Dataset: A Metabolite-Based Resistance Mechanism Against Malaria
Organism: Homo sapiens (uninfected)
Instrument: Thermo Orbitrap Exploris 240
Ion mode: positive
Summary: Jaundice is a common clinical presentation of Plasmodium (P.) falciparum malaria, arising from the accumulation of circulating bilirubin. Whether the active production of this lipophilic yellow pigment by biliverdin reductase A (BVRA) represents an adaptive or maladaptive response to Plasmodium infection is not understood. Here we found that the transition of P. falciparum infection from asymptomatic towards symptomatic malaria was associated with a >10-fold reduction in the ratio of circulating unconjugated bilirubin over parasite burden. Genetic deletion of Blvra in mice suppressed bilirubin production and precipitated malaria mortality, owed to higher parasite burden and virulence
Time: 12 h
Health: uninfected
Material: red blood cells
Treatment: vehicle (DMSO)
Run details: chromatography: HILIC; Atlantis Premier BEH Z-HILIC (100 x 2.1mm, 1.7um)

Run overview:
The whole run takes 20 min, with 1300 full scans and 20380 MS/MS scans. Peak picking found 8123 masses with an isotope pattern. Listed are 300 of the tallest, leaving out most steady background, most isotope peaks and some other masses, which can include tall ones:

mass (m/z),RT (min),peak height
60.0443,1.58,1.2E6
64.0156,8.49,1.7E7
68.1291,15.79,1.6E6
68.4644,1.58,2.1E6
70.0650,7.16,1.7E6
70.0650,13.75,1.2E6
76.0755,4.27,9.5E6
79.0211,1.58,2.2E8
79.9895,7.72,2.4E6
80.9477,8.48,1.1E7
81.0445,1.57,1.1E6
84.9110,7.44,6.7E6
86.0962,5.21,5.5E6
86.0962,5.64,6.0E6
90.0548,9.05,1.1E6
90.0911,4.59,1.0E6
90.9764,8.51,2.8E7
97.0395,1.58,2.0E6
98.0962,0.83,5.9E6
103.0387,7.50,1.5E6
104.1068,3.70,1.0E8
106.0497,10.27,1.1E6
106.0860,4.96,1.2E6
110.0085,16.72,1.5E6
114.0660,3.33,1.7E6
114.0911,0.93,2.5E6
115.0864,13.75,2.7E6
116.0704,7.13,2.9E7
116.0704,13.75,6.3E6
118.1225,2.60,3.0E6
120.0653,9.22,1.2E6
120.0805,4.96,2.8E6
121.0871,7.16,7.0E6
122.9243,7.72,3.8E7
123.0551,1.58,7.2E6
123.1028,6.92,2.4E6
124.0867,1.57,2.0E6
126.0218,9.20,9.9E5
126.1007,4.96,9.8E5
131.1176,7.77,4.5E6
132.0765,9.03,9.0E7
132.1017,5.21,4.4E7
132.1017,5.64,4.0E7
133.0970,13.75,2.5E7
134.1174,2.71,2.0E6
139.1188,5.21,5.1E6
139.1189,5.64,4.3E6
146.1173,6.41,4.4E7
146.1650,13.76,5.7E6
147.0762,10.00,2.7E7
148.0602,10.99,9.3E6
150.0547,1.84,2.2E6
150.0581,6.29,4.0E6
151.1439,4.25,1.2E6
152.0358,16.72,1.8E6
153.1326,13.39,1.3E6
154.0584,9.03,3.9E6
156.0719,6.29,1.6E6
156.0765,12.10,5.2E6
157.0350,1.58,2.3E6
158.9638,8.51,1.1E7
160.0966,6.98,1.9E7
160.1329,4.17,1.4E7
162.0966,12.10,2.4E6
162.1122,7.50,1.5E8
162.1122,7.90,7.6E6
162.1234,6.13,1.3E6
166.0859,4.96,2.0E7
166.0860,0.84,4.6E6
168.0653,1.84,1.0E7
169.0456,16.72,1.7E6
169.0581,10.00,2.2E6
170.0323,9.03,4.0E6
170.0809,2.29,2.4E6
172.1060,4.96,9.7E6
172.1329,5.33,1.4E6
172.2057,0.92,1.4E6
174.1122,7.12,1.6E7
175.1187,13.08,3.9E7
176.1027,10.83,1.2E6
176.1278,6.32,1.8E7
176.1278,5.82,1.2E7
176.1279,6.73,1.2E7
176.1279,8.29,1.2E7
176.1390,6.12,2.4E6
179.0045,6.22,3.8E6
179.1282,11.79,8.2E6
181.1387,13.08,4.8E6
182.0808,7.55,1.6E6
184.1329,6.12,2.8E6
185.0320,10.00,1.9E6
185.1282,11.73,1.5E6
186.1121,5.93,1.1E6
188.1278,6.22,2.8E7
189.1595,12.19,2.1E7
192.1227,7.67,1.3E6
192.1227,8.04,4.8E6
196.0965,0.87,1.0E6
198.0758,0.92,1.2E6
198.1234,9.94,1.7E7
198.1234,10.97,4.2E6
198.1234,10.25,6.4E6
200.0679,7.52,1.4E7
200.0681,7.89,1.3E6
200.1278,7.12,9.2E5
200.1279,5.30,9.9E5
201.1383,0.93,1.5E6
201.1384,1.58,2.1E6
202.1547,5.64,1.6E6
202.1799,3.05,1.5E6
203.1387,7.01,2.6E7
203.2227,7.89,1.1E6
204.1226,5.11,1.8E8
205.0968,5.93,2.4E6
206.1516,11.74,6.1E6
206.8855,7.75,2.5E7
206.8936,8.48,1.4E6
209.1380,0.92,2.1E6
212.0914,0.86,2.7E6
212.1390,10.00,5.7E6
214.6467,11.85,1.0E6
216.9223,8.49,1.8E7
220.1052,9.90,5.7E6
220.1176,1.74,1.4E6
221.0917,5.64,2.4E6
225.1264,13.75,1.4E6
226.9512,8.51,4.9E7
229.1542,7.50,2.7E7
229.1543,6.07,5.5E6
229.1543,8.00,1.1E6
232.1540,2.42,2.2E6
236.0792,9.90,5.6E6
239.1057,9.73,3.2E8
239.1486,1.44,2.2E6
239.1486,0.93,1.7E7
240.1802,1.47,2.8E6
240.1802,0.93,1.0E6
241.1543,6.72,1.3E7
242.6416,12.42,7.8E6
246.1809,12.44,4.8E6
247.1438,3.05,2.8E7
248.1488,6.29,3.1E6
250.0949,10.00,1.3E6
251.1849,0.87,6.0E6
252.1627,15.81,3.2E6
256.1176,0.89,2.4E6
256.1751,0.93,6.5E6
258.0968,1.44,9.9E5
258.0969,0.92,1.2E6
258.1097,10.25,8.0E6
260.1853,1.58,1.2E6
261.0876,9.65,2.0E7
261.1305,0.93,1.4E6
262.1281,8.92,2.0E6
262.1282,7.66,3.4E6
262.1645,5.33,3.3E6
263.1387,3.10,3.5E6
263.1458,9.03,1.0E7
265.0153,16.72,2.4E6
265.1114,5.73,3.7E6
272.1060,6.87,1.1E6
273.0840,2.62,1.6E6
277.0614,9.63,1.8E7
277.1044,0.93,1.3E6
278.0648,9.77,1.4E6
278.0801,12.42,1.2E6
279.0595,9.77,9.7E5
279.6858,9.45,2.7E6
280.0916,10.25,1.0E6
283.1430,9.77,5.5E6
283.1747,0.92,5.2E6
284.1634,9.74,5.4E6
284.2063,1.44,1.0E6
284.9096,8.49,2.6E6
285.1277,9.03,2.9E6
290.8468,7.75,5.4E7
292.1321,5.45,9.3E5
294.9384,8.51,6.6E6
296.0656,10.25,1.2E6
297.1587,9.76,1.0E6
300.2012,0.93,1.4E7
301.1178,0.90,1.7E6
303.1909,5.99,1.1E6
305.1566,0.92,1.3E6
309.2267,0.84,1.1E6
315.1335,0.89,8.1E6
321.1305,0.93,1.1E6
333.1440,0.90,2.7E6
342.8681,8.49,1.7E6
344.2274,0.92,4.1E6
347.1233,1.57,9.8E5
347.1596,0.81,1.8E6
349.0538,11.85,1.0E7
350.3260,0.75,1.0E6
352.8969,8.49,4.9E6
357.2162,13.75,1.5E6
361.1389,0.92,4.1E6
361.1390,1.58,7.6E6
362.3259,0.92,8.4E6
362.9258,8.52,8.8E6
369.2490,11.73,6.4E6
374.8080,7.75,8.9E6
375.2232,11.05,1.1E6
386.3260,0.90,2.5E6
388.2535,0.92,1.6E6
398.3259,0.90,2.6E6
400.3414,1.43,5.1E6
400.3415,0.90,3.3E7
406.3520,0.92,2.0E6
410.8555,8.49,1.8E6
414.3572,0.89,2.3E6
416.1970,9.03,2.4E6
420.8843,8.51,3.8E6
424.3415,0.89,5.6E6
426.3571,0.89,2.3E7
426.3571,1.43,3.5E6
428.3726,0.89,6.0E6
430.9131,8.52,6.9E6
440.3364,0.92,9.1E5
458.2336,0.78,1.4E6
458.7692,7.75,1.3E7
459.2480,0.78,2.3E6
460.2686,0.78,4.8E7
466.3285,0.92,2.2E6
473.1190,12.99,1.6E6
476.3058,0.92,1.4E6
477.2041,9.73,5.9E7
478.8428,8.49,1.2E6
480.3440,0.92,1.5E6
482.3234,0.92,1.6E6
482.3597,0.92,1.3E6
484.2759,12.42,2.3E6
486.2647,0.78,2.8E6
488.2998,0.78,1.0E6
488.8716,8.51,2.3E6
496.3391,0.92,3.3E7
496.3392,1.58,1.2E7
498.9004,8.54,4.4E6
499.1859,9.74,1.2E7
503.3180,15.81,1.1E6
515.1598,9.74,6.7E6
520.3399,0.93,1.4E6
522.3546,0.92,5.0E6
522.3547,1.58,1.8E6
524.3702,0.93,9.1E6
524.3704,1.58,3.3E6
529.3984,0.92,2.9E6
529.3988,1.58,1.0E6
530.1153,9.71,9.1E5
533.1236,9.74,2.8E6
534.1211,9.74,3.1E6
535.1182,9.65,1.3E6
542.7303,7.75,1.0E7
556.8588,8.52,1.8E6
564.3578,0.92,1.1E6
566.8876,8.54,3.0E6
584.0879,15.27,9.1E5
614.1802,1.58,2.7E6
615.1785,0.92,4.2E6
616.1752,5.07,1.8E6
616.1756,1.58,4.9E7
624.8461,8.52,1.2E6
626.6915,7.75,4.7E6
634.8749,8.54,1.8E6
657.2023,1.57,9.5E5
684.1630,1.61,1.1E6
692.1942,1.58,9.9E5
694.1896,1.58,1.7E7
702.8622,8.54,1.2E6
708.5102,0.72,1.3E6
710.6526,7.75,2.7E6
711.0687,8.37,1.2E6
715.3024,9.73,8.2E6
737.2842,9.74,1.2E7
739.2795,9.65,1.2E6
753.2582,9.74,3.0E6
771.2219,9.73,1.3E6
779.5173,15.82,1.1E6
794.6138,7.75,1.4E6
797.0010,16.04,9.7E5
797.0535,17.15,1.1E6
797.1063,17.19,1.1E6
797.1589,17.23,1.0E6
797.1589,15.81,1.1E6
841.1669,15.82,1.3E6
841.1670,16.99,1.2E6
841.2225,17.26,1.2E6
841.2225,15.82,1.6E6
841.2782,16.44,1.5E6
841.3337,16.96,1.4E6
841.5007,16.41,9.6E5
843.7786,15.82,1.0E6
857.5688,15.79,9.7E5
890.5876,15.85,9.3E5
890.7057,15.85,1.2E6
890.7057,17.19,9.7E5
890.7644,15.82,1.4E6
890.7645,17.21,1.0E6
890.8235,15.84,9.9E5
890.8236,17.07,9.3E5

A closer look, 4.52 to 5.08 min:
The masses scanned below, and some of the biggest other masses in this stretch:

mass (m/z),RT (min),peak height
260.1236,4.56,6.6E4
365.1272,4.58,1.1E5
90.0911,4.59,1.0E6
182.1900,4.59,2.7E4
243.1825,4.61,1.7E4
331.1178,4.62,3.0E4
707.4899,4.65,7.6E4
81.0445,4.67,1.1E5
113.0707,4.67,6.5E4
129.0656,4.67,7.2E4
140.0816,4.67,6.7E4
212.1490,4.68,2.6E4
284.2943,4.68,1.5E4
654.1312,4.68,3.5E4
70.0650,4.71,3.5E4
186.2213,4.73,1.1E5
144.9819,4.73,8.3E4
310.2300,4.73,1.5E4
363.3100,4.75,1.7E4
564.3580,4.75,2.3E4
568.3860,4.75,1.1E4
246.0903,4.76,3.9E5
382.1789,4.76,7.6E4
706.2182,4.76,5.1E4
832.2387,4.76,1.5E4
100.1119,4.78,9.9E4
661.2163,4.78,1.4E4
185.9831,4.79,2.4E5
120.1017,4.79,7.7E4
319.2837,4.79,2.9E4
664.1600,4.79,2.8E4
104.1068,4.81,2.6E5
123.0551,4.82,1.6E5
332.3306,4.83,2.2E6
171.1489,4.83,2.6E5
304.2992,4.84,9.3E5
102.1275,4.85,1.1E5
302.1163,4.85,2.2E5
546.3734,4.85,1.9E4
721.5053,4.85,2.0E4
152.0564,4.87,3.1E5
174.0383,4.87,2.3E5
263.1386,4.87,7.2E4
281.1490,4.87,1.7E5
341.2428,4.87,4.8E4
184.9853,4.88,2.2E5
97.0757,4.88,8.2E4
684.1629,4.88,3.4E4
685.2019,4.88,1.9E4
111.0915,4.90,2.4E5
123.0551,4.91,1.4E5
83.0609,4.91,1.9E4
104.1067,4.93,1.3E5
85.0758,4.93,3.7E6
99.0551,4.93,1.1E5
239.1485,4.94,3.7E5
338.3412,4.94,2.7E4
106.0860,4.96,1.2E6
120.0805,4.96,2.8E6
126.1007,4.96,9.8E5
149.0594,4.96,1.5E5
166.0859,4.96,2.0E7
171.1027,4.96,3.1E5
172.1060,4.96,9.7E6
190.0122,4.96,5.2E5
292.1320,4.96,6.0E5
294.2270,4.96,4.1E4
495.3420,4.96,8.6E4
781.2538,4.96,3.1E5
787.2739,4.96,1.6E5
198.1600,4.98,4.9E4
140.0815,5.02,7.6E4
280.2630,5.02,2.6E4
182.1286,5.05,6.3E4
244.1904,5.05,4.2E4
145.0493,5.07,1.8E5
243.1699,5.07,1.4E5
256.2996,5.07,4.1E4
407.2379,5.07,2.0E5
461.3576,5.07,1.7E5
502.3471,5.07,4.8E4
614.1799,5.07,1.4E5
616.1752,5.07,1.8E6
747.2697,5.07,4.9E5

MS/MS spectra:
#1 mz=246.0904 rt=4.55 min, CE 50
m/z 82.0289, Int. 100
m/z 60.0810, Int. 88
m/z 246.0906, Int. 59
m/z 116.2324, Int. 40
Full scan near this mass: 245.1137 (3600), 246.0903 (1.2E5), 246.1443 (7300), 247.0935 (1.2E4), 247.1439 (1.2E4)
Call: Composition C9H16N3O3S+; not identified further. A better scan would help confirm this.
Assigned peaks:
60.0810 C3H10N+ loss of C6H6N2O3S
82.0289 C4H4NO+ loss of C5H12N2O2S
246.0906 precursor
Possible structures for C9H15N3O3S [M+H]+ (probability):
C[N+](C)(C)C(CC1NC(=S)NC1=O)C(=O)[O-] (in silico) (7%)
C[N+](C)(C)C(C(=O)[O-])C(O)c1c[nH]c(=S)[nH]1 (5%)
other (88%)

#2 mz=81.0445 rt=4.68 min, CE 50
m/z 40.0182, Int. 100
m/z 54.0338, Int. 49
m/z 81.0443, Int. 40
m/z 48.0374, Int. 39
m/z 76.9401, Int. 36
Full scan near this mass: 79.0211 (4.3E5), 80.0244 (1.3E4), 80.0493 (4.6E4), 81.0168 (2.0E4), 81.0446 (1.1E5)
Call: Composition C4H5N2+; not identified further.
Assigned peaks:
40.0182 C2H2N+ loss of C2H3N
54.0338 C3H4N+ loss of HCN
81.0443 precursor

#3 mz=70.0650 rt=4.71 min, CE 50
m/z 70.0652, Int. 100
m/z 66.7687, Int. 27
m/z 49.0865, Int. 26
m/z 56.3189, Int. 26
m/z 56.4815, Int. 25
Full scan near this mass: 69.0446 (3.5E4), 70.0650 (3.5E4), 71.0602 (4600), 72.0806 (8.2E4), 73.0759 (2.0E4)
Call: Composition C4H8N+; not identified further. May be an in-source fragment. Much of the strong signal is not assigned to this ion.

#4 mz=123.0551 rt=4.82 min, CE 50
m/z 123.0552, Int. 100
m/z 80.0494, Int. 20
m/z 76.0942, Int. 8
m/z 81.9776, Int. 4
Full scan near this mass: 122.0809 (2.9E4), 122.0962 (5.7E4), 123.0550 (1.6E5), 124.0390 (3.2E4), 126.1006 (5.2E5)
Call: Ion C6H7N2O+, likely [M+H]+ of C6H6N2O; structure open.
Assigned peaks:
80.0494 C5H6N+ loss of HNCO
123.0552 precursor
Possible structures for C6H6N2O [M+H]+ (probability):
Nicotinamide, NC(=O)c1cccnc1 (43%)
Isonicotinamide, NC(=O)c1ccncc1 (8%)
4H-pyrrolo[1,2-e][1,2,5]oxadiazine, C1=NOc2cccn2C1 (4%)
other (45%)

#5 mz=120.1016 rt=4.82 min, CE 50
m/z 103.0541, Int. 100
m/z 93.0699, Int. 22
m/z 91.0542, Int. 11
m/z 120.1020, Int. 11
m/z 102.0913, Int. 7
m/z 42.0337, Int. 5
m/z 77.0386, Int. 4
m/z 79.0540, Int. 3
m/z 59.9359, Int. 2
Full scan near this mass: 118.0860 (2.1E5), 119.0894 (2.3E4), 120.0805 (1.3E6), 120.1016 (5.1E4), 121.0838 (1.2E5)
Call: Tentative composition C5H14NO2+. The call may need more than this one scan. The spectrum may be mixed.

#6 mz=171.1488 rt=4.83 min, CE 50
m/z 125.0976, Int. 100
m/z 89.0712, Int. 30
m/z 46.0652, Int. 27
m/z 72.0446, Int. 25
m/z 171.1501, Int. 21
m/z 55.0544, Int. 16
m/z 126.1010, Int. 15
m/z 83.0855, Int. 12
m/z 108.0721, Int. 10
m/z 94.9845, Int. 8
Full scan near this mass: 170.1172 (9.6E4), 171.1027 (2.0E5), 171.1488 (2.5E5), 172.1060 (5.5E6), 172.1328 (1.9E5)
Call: Ion C9H19N2O+, likely [M+H]+ of C9H18N2O; structure open.

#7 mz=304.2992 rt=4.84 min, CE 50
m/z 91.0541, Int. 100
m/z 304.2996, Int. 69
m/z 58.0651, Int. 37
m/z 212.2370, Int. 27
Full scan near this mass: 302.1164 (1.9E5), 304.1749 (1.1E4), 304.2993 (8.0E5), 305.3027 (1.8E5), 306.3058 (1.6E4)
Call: [M]+ of C21H38N: Benzododecinium, CCCCCCCCCCCC[N+](C)(C)Cc1ccccc1, or an isomer much like it.
Assigned peaks:
58.0651 C3H8N+
91.0541 C7H7+
212.2370 C14H30N+ loss of C7H8
304.2996 precursor

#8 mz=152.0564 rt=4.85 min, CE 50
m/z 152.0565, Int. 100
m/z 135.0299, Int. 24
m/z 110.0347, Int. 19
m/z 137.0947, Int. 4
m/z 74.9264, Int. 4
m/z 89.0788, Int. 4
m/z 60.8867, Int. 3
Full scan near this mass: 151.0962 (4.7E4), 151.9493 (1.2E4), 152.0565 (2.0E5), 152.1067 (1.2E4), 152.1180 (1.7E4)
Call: Composition C5H6N5O+; not identified further.
Assigned peaks:
110.0347 C4H4N3O+ loss of CH2N2
135.0299 C5H3N4O+ loss of NH3
152.0565 precursor

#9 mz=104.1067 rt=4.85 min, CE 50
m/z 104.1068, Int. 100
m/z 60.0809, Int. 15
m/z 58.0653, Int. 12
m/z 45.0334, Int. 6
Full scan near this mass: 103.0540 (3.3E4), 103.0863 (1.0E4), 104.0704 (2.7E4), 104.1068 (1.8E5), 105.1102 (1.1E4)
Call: Composition C5H14NO+; not identified further.
Assigned peaks:
45.0334 C2H5O+ loss of C3H9N
58.0653 C3H8N+ loss of C2H6O
60.0809 C3H10N+ loss of C2H4O
104.1068 precursor

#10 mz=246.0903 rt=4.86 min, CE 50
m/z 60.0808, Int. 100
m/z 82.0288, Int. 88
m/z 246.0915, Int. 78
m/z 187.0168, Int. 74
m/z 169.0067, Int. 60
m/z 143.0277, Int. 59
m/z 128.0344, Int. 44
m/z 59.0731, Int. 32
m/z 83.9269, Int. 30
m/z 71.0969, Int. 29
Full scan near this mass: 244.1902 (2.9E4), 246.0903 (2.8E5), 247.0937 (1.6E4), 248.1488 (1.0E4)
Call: Composition C9H16N3O3S+; not identified further.
Assigned peaks:
60.0808 C3H10N+ loss of C6H6N2O3S
82.0288 C4H4NO+ loss of C5H12N2O2S
128.0344 C5H6NO3+ loss of C4H10N2S
143.0277 C5H7N2OS+ loss of C4H9NO2
169.0067 C6H5N2O2S+
187.0168 C6H7N2O3S+ loss of C3H9N
246.0915 precursor
Possible structures for C9H15N3O3S [M+H]+ (probability):
C[N+](C)(C)C(CC1NC(=S)NC1=O)C(=O)[O-] (in silico) (8%)
C[N+](C)(C)C(C(=O)[O-])C(O)c1c[nH]c(=S)[nH]1 (6%)
other (86%)

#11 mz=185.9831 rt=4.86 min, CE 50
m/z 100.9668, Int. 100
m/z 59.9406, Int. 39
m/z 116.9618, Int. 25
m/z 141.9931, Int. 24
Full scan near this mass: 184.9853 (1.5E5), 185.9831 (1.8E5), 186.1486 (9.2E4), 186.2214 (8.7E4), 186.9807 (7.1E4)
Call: Likely inorganic or metal-containing ion. The spectrum may be mixed.

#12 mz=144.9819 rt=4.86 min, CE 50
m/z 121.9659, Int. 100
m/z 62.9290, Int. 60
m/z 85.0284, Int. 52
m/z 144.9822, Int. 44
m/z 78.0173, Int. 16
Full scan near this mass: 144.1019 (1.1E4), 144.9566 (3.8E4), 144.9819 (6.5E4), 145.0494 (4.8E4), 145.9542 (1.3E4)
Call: Likely inorganic or metal-containing ion. The spectrum may be mixed.

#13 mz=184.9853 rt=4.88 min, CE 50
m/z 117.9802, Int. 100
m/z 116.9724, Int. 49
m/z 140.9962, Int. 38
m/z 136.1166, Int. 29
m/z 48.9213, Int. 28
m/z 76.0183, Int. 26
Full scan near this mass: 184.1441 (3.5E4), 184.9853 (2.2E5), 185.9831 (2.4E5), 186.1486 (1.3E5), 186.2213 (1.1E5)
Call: Likely inorganic or metal-containing ion. A better scan would help confirm this.

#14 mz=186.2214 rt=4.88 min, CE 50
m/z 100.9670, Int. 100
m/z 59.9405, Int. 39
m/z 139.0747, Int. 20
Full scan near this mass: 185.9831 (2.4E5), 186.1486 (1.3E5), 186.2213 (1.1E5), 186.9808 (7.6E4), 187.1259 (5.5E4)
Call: Composition C12H28N+; not identified further. Much of the strong signal is not assigned to this ion. The spectrum may be mixed.

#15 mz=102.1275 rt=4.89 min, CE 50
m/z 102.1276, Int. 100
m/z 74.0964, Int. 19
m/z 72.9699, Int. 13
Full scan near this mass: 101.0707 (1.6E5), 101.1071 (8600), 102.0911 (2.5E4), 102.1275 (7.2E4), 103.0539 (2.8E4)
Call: Ion C6H16N+, likely [M+H]+ of C6H15N; structure open. Likely class: Organonitrogen compounds. A better scan would help confirm this.
Assigned peaks:
74.0964 C4H12N+ loss of C2H4
102.1276 precursor
Possible structures for C6H15N [M+H]+ (probability):
Triethylamine, CCN(CC)CC (37%)
hexylamine, CCCCCCN (25%)
methanidyl(pentan-2-yl)azanium, [CH2-][NH2+]C(C)CCC (4%)
other (34%)

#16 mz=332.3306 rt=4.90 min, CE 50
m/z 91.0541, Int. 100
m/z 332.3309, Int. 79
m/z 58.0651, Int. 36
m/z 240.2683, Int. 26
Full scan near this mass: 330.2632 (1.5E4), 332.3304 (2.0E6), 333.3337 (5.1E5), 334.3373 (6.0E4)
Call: [M]+ of C23H42N: Benzyl-dimethyl-tetradecylammonium, CCCCCCCCCCCCCC[N+](C)(C)Cc1ccccc1, or an isomer much like it.
Assigned peaks:
58.0651 C3H8N+
91.0541 C7H7+
240.2683 C16H34N+ loss of C7H8
332.3309 precursor

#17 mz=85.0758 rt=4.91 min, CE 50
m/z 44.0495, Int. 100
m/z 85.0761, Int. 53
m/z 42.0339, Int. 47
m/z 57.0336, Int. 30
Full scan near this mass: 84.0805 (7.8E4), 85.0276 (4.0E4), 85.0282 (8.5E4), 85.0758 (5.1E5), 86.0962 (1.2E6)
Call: Composition C4H9N2+; not identified further.
Assigned peaks:
42.0339 C2H4N+ loss of C2H5N
44.0495 C2H6N+ loss of C2H3N
85.0761 precursor

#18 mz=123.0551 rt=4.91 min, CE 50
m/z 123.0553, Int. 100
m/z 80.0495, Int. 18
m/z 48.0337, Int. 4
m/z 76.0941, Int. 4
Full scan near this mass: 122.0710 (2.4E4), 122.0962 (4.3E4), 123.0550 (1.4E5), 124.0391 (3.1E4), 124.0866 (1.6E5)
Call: Ion C6H7N2O+, likely [M+H]+ of C6H6N2O; structure open.
Assigned peaks:
80.0495 C5H6N+ loss of HNCO
123.0553 precursor
Possible structures for C6H6N2O [M+H]+ (probability):
Nicotinamide, NC(=O)c1cccnc1 (43%)
Isonicotinamide, NC(=O)c1ccncc1 (12%)
4H-pyrrolo[1,2-e][1,2,5]oxadiazine, C1=NOc2cccn2C1 (5%)
other (40%)

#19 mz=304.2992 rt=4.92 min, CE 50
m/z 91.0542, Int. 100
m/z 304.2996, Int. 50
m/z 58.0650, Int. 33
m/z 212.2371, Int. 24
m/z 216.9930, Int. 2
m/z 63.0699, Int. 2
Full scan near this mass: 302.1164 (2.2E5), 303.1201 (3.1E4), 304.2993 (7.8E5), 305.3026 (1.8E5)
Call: [M]+ of C21H38N: Benzododecinium, CCCCCCCCCCCC[N+](C)(C)Cc1ccccc1, or an isomer much like it.
Assigned peaks:
58.0650 C3H8N+
91.0542 C7H7+
212.2371 C14H30N+ loss of C7H8
304.2996 precursor

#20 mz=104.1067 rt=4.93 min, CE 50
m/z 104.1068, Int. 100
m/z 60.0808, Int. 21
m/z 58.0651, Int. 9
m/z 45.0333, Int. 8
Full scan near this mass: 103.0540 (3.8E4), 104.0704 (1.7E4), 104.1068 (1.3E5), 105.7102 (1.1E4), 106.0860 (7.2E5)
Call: C5H14NO, seen as [M]+; assigned to Choline, C[N+](C)(C)CCO. Likely class: Organonitrogen compounds.
Assigned peaks:
45.0333 C2H5O+ loss of C3H9N
58.0651 C3H8N+ dimethyliminium
60.0808 C3H10N+ protonated trimethylamine
104.1068 precursor
Possible structures for C5H14NO [M]+ (probability):
Choline, C[N+](C)(C)CCO (95%)
other (5%)

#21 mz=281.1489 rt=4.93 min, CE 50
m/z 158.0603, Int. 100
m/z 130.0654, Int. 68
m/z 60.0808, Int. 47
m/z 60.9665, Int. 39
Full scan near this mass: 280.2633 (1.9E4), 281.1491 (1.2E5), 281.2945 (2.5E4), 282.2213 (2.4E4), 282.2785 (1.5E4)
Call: Tentative composition C14H21N2O4+. This ion alone may not settle the call.

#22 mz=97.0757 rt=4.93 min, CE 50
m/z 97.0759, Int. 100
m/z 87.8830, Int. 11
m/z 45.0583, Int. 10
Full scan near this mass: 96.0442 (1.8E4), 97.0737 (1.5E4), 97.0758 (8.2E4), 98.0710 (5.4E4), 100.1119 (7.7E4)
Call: Composition C5H9N2+; not identified further. A better scan would help confirm this.

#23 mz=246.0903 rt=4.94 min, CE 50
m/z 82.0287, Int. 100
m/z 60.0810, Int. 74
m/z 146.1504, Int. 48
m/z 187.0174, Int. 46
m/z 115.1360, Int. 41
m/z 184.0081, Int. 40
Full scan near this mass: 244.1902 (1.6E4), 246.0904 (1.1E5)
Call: Tentative composition C9H16N3O3S+.
Assigned peaks:
60.0810 C3H10N+ loss of C6H6N2O3S
82.0287 C4H4NO+ loss of C5H12N2O2S
187.0174 C6H7N2O3S+ loss of C3H9N

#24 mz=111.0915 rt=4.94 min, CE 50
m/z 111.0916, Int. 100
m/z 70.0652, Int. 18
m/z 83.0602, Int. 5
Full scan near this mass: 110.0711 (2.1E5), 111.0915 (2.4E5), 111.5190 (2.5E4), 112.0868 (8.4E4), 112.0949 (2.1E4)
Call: Composition C6H11N2+; not identified further.
Assigned peaks:
70.0652 C4H8N+ loss of C2H3N
83.0602 C4H7N2+ loss of C2H4
111.0916 precursor

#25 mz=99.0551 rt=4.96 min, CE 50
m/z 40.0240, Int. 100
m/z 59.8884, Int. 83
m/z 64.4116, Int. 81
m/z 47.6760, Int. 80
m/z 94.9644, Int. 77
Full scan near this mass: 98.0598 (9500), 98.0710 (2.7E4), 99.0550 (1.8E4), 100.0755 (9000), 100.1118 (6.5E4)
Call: Tentative composition C4H7N2O+. Much of the strong signal is not assigned to this ion.

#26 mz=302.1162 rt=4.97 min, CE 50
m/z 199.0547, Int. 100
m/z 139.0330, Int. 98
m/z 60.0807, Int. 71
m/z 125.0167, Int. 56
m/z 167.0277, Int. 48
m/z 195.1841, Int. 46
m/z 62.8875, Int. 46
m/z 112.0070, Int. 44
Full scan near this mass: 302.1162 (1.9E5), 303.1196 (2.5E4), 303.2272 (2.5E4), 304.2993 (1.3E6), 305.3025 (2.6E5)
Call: Ion C12H20N3O4S+, likely [M+H]+ of C12H19N3O4S; structure open. Likely class: Carboxylic acids and derivatives.
Assigned peaks:
60.0807 C3H10N+
112.0070 CH6NO3S+ loss of C11H14N2O
125.0167 C5H5N2S+ loss of C7H15NO4
139.0330 C6H7N2S+ loss of C6H13NO4
167.0277 C7H7N2OS+ loss of C5H13NO3
Possible structures for C12H19N3O4S [M+H]+ (probability):
COC(=O)CSc1ncc(CC(C(=O)[O-])[N+](C)(C)C)[nH]1 (in silico) (20%)
other (80%)

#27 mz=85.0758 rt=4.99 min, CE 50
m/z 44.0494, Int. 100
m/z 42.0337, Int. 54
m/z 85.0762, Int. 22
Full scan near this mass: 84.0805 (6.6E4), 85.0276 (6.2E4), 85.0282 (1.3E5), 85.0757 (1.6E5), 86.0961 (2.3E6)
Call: Composition C4H9N2+; not identified further.
Assigned peaks:
42.0337 C2H4N+ loss of C2H5N
44.0494 C2H6N+ loss of C2H3N
85.0762 precursor

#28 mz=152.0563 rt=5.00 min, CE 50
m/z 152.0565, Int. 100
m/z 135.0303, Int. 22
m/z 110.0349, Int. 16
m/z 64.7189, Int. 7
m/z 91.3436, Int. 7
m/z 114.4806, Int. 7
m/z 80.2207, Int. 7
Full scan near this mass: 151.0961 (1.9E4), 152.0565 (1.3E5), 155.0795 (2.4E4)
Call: Composition C5H6N5O+; not identified further.
Assigned peaks:
110.0349 C4H4N3O+ loss of CH2N2
135.0303 C5H3N4O+ loss of NH3
152.0565 precursor

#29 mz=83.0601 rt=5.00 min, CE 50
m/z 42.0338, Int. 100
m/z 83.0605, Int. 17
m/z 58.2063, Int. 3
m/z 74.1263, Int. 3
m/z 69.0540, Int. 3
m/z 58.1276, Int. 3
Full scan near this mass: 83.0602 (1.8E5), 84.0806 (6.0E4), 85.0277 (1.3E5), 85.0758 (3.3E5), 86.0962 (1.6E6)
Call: Composition C4H7N2+; not identified further. A better scan would help confirm this.
Assigned peaks:
42.0338 C2H4N+ loss of C2H3N
83.0605 precursor

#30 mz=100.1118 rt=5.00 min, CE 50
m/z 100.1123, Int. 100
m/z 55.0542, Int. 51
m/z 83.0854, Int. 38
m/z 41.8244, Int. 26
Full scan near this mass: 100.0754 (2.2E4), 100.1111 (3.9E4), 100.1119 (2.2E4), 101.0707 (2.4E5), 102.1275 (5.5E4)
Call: Composition C6H14N+; not identified further. The spectrum may be mixed.
Assigned peaks:
55.0542 C4H7+ loss of C2H7N
83.0854 C6H11+ loss of NH3
100.1123 precursor

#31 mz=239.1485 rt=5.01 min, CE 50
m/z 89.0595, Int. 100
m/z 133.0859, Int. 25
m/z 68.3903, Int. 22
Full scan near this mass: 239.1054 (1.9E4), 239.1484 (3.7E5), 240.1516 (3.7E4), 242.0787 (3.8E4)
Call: [M+H]+ of C10H22O6; best candidate, uncertain: pentaethylene glycol, OCCOCCOCCOCCOCCO. A better scan would help confirm this.
Assigned peaks:
89.0595 C4H9O2+ loss of C6H14O4
133.0859 C6H13O3+ loss of C4H10O3
Possible structures for C10H22O6 [M+H]+ (probability):
pentaethylene glycol, OCCOCCOCCOCCOCCO (61%)
other (39%)

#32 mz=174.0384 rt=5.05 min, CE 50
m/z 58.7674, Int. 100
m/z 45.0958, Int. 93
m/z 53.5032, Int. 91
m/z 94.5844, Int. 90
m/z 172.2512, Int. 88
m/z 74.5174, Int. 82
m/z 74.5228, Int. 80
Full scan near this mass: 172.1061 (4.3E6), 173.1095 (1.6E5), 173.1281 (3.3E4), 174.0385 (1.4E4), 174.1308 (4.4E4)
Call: Composition C5H5N5NaO+; not identified further. This ion alone may not settle the call. Much of the strong signal is not assigned to this ion. The spectrum may be mixed.

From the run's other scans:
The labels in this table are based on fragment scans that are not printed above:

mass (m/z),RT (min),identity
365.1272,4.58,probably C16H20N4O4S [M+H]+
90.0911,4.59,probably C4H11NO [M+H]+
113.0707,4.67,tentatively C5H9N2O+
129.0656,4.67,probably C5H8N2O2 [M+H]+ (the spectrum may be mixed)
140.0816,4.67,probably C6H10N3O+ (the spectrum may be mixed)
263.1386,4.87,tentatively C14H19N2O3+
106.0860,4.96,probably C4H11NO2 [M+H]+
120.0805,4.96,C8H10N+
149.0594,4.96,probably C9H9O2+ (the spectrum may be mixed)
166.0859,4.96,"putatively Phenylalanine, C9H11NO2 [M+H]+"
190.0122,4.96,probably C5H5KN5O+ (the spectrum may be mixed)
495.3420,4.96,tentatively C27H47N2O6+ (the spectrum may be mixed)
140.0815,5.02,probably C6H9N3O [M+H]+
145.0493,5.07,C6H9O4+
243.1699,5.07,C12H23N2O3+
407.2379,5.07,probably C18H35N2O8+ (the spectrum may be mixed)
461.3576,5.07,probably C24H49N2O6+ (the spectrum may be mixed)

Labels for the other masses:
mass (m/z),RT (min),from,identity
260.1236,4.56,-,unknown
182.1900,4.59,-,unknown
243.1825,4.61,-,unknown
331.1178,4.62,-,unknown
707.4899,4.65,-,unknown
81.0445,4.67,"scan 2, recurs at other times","C4H5N2+ (perhaps background, or a peak's tail)"
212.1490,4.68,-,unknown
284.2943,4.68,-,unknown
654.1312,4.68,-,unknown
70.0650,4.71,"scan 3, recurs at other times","probably C4H8N+ (the spectrum may be mixed) (perhaps background, or a peak's tail)"
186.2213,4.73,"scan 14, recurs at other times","probably C12H28N+ (the spectrum may be mixed) (perhaps background, or a peak's tail)"
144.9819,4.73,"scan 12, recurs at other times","probably an inorganic or metal-containing ion (perhaps background, or a peak's tail)"
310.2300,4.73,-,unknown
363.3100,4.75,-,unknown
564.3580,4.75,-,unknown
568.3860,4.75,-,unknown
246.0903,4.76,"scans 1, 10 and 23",probably C9H16N3O3S+
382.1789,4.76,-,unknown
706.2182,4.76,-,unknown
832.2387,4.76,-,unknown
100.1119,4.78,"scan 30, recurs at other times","C6H14N+ (the spectrum may be mixed) (perhaps background, or a peak's tail)"
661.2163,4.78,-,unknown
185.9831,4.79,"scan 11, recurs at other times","probably an inorganic or metal-containing ion (perhaps background, or a peak's tail)"
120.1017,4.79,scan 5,tentatively C5H14NO2+ (the spectrum may be mixed)
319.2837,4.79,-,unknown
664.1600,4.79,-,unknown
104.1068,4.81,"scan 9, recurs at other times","C5H14NO+ (perhaps background, or a peak's tail)"
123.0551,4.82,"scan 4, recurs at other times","probably C6H6N2O [M+H]+ (perhaps background, or a peak's tail)"
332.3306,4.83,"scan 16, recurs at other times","Benzyl-dimethyl-tetradecylammonium or an isomer, C23H42N [M]+, usually a lab contaminant (perhaps background, or a peak's tail)"
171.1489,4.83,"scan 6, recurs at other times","probably C9H18N2O [M+H]+ (perhaps background, or a peak's tail)"
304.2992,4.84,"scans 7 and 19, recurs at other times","Benzododecinium or an isomer, C21H38N [M]+, usually a lab contaminant (perhaps background, or a peak's tail)"
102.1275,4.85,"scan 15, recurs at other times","probably C6H15N [M+H]+ (perhaps background, or a peak's tail)"
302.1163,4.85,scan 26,probably C12H19N3O4S [M+H]+
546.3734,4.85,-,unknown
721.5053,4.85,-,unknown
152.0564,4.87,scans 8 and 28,C5H6N5O+
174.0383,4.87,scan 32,probably C5H5N5NaO+ (the spectrum may be mixed)
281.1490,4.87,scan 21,tentatively C14H21N2O4+
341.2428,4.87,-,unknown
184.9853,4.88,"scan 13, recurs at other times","probably an inorganic or metal-containing ion (perhaps background, or a peak's tail)"
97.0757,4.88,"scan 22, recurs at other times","probably C5H9N2+ (perhaps background, or a peak's tail)"
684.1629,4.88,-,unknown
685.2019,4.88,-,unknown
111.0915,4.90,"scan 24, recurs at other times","C6H11N2+ (perhaps background, or a peak's tail)"
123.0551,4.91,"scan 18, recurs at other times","probably C6H6N2O [M+H]+ (perhaps background, or a peak's tail)"
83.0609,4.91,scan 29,probably C4H7N2+
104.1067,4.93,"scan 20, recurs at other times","Choline, C5H14NO [M]+ (perhaps background, or a peak's tail)"
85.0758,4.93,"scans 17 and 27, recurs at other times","C4H9N2+ (perhaps background, or a peak's tail)"
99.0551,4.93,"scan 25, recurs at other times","tentatively C4H7N2O+ (the spectrum may be mixed) (perhaps background, or a peak's tail)"
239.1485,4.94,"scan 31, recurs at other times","tentatively pentaethylene glycol, C10H22O6 [M+H]+, usually a lab contaminant (perhaps background, or a peak's tail)"
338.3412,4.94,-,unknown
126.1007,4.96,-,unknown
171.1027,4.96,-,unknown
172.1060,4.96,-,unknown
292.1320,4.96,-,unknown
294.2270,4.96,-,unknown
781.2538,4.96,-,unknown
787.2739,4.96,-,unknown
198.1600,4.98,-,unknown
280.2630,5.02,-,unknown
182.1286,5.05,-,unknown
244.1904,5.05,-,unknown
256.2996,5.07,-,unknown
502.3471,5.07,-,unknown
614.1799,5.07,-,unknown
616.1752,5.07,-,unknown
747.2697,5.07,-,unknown